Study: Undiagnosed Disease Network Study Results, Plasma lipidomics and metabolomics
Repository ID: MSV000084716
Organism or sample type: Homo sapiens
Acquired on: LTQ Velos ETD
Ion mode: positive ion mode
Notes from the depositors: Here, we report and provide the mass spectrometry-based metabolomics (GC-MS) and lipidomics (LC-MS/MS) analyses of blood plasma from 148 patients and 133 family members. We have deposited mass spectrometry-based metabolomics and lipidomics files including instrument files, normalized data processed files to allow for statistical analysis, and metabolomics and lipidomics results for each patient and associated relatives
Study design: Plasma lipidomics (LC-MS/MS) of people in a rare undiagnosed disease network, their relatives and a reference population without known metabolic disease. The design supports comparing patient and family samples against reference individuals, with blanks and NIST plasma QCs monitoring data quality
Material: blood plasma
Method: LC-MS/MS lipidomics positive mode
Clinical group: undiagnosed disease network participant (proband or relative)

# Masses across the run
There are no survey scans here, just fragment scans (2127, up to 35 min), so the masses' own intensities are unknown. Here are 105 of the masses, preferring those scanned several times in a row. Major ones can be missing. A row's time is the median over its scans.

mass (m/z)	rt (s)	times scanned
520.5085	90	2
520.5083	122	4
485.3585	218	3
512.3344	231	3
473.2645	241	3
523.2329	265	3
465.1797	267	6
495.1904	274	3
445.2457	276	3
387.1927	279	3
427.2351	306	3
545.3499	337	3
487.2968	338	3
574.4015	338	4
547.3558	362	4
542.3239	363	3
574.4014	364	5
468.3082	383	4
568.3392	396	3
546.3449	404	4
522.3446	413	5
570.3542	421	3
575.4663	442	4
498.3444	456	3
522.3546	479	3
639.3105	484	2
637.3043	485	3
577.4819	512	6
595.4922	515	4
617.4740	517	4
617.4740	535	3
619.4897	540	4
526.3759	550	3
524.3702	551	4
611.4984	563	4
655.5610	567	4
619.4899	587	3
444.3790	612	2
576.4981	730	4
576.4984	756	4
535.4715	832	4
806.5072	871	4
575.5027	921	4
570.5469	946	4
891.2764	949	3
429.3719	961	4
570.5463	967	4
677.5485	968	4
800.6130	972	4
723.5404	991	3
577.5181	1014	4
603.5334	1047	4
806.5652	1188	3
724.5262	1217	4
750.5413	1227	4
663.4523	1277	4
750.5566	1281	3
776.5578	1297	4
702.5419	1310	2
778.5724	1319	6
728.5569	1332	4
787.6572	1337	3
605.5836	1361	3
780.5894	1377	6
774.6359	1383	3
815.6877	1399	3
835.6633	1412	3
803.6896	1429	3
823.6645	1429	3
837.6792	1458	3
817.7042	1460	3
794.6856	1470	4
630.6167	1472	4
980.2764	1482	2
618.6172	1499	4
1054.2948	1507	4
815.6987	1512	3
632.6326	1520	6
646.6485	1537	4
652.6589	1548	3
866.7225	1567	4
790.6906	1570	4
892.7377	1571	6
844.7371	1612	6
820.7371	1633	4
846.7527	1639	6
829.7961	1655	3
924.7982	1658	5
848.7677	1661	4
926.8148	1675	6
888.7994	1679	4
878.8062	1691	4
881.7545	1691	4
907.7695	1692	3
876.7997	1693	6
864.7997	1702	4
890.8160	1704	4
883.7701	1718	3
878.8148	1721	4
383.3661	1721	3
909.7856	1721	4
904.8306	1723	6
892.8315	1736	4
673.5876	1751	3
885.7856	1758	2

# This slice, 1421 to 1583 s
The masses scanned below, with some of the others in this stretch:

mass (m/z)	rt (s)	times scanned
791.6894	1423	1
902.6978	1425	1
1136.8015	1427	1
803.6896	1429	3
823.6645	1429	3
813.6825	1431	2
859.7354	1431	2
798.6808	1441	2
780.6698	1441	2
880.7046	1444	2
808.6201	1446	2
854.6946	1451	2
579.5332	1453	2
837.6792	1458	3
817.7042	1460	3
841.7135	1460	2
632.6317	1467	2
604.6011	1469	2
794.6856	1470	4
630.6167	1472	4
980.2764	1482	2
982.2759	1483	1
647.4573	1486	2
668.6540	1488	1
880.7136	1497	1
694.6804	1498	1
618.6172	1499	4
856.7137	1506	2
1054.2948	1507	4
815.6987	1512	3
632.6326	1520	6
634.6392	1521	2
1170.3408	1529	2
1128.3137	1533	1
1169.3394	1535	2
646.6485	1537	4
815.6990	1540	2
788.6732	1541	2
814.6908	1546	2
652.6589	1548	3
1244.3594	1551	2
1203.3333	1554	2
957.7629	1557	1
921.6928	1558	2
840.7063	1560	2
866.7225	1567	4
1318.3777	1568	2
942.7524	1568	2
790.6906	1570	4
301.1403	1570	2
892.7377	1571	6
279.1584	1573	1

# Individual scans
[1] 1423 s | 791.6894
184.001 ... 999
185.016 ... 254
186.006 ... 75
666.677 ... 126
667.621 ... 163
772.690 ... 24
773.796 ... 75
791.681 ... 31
Tentatively the lipid SM 40:0;O2 (C45H93N2O6P, [M+H]+). What was isolated is the M+2 isotope of that ion.

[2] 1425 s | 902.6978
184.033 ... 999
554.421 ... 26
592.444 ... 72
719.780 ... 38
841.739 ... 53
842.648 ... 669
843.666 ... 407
Best ion formula, uncertain: C54H97NO7P+. This scan alone may not settle the call.

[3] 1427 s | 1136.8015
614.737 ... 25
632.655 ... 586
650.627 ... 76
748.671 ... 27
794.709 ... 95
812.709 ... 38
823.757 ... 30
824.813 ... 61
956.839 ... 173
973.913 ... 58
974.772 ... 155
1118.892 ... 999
Best ion formula, uncertain: C60H114NO18+. This scan alone may not settle the call. Much of the strong signal is not assigned to this ion.

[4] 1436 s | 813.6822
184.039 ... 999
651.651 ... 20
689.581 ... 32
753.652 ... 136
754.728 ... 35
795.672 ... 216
Probably SM 42:2;O2, C47H93N2O6P, as [M+H]+. This scan alone may not settle the call.
Fragment ions: 795.672: C47H92N2O5P+ (H2O lost); 753.652: C46H90O5P+ (CH4N2O lost); 184.039: C11H6NO2+

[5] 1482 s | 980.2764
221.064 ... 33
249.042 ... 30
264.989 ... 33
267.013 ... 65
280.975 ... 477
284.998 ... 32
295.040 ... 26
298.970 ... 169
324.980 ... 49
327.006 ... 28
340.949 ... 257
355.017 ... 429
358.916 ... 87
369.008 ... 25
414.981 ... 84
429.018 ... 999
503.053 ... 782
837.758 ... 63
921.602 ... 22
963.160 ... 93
Ion C45H51NNaO22+, likely [M+Na]+ of C45H51NO22; structure open. This scan alone may not settle the call.
Fragment ions: 355.017: C13H9NO11+•; 324.980: C10H6NaO11+; 267.013: C11H7O8+

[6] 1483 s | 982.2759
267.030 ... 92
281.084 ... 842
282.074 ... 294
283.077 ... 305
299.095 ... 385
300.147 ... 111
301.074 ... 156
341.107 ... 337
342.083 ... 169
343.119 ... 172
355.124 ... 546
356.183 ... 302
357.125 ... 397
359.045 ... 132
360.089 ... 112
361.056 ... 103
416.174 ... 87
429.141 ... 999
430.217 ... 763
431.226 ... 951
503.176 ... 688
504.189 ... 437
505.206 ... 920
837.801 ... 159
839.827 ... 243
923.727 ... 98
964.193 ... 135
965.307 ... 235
Best ion formula, uncertain: C43H52NO25+. This scan alone may not settle the call.
Fragment ions: 505.206: C26H33O10+; 503.176: C22H31O13+; 431.226: C21H35O9+; 430.217: C31H28NO+; 429.141: C22H23NO8+•; 361.056: C17H13O9+; 359.045: C10H15O14+; 356.183: C18H28O7+•; 355.124: C13H23O11+; 343.119: C22H17NO3+•; 341.107: C12H21O11+; 301.074: C19H11NO3+•; 282.074: C13H14O7+•

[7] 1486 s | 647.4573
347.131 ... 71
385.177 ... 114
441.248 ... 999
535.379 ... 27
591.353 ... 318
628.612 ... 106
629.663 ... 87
The ion is C42H64O3P+. This scan alone may not settle the call.

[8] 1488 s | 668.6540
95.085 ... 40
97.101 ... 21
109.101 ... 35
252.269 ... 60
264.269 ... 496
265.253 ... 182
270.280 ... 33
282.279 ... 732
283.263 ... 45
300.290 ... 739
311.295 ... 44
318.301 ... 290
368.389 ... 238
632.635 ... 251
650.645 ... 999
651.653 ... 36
Probably Cer 42:0;O3, C42H85NO4, as [M+H]+.
Fragment ions: 650.645: C42H84NO3+ (H2O lost); 632.635: C42H82NO2+ (2 H2O lost); 368.389: C24H50NO+; 318.301: C18H40NO3+; 311.295: C20H39O2+; 300.290: C18H38NO2+; 283.263: C18H35O2+; 282.279: C18H36NO+; 265.253: C18H33O+; 264.269: C18H34N+; 252.269: C17H34N+

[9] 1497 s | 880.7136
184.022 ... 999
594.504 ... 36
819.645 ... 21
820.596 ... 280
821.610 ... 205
Best ion formula, uncertain: C52H99NO7P+. This scan alone may not settle the call.

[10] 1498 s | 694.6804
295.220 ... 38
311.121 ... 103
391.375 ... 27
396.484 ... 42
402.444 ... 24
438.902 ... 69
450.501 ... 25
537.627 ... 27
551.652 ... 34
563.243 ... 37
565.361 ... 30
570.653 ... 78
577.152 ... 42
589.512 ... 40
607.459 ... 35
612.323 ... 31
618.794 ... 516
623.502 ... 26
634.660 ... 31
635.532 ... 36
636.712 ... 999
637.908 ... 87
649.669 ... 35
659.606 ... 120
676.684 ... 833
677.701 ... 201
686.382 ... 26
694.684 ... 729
Likely inorganic or metal-containing ion.

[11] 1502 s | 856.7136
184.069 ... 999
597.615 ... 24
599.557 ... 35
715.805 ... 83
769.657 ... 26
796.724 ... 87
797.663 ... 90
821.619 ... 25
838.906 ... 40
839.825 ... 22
Best ion formula, uncertain: C50H99NO7P+.

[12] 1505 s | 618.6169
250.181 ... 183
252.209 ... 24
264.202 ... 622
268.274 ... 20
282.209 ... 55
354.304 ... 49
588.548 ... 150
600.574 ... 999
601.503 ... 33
The ion is C41H80NO2+. This scan alone may not settle the call. Much of the strong signal is not assigned to this ion.

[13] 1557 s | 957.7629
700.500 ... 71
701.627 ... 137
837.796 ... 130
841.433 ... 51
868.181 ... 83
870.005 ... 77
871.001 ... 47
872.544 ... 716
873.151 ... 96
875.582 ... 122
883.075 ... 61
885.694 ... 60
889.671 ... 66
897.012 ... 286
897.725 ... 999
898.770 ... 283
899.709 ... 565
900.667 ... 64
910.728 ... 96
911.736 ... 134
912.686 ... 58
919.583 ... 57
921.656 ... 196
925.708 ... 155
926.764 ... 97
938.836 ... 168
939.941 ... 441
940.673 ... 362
Best ion formula, uncertain: C61H101N2O6+. Another ion of the same compound would help confirm this.

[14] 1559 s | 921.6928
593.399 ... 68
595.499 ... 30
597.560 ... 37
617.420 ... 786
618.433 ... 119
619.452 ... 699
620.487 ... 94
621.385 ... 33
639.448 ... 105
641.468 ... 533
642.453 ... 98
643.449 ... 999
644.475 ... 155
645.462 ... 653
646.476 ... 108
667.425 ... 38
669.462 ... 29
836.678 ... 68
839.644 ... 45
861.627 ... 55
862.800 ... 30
Best ion formula, uncertain: C59H94NaO6+. This scan alone may not settle the call.

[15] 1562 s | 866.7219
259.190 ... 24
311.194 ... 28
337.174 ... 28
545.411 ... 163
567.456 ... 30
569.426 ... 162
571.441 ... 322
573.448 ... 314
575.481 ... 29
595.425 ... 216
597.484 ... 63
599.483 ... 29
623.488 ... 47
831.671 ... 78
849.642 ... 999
Best ion formula, uncertain: C55H96NO6+. Much of the strong signal is not assigned to this ion.

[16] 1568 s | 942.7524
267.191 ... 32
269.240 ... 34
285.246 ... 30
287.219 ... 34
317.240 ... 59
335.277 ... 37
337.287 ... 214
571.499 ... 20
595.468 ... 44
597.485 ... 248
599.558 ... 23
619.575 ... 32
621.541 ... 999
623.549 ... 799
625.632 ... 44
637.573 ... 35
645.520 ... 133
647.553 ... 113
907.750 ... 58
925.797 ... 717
Best ion formula, uncertain: C61H100NO6+.
Fragment ions: 647.553: C48H71+; 621.541: C46H69+; 597.485: C39H65O4+

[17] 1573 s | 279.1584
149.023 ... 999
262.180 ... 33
Ion C16H23O4+, likely [M+H]+ of C16H22O4; structure open. Likely class: Benzene and substituted derivatives.
Chance of each structure for C16H22O4 [M+H]+: Dibutyl phthalate, CCCCOC(=O)c1ccccc1C(=O)OCCCC, p=0.27; Diisobutyl phthalate, CC(C)COC(=O)c1ccccc1C(=O)OCC(C)C, p=0.07; Octyl hydrogen phthalate, CCCCCCCCOC(=O)c1ccccc1C(=O)O, p=0.06; other, p=0.60
Fragment ions: 149.023: C8H5O3+

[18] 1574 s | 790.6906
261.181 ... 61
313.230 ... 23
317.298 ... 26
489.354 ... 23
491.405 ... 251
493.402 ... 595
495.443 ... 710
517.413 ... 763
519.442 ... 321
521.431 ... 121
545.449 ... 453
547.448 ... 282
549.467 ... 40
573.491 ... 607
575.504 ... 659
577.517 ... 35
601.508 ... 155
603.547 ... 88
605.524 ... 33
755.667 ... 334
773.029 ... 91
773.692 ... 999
The ion is C49H92NO6+.

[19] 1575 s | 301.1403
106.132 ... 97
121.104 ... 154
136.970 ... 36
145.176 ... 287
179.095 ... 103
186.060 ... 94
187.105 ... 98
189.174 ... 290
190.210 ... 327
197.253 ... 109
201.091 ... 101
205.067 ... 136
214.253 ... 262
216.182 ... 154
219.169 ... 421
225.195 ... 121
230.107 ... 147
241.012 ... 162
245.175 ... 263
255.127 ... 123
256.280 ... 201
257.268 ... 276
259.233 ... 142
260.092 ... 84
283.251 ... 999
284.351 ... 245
Best ion formula, uncertain: C16H22NaO4+. This scan alone may not settle the call.

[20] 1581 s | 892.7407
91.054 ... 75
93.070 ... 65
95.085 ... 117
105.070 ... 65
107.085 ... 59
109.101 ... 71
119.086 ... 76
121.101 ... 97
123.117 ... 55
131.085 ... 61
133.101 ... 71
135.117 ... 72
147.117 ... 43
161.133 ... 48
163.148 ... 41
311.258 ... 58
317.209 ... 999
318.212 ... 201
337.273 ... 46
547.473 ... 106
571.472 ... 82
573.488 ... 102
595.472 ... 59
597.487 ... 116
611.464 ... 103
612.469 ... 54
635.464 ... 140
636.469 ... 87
The ion is C57H98NO6+.

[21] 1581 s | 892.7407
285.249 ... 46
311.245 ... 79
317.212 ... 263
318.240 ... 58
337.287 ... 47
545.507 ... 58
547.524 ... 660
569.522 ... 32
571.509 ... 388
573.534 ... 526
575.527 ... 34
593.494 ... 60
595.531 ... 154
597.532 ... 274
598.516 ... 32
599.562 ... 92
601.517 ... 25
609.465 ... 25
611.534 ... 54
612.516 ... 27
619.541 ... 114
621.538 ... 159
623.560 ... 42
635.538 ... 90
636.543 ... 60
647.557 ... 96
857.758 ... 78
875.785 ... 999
Best ion formula, uncertain: C57H98NO6+. This scan alone may not settle the call.
Fragment ions: 635.538: C43H71O3+; 623.560: C39H75O5+; 599.562: C37H75O5+; 593.494: C40H65O3+; 571.509: C38H67O3+; 547.524: C40H67+; 545.507: C40H65+; 317.212: C23H27N+•

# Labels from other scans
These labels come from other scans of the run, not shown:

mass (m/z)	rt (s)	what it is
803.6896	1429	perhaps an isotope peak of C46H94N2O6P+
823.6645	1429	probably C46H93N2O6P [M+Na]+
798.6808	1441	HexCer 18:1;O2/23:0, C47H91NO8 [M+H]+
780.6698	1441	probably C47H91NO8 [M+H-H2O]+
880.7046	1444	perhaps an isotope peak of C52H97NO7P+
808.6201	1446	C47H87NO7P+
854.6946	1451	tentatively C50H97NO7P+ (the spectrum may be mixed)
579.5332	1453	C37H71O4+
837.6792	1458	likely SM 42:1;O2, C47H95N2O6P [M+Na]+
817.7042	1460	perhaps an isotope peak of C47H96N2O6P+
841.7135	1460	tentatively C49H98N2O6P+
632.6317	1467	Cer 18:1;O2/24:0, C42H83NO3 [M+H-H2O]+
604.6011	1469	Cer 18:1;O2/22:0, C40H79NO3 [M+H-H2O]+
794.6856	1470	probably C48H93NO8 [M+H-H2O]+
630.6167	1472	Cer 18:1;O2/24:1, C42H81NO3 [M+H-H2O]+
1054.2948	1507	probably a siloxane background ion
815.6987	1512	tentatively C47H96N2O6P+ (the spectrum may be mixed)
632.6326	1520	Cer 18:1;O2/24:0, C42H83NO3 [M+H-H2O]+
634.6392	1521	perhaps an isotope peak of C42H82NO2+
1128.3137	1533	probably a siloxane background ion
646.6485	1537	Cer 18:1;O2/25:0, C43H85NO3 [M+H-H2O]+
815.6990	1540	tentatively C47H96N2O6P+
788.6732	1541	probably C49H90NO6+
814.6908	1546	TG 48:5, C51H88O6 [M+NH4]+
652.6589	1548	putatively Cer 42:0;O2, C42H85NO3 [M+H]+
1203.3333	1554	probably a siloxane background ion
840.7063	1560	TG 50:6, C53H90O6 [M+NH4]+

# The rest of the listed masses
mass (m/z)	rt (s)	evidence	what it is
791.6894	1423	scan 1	perhaps an isotope peak of C45H94N2O6P+
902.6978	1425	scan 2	tentatively C54H97NO7P+
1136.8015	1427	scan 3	tentatively C60H114NO18+ (the spectrum may be mixed)
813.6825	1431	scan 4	likely SM 42:2;O2, C47H93N2O6P [M+H]+
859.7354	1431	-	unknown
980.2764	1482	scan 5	probably C45H51NO22 [M+Na]+
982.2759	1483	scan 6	tentatively C43H52NO25+
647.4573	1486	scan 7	probably C42H64O3P+
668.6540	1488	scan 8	likely Cer 42:0;O3, C42H85NO4 [M+H]+
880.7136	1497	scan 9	tentatively C52H99NO7P+
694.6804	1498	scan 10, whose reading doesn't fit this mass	unknown
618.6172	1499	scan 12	probably C41H80NO2+ (the spectrum may be mixed)
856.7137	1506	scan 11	tentatively C50H99NO7P+
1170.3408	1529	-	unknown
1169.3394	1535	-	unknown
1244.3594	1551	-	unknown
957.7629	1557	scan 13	tentatively C61H101N2O6+
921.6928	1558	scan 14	tentatively C59H94NaO6+
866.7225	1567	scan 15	tentatively C55H96NO6+ (the spectrum may be mixed)
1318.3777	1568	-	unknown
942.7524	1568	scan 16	tentatively C61H100NO6+
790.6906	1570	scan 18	probably C49H92NO6+
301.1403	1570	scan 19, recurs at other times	tentatively C16H22NaO4+ (perhaps background, or a peak's tail)
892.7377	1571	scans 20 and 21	probably C57H98NO6+
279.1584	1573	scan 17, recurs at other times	probably C16H22O4 [M+H]+ (perhaps background, or a peak's tail)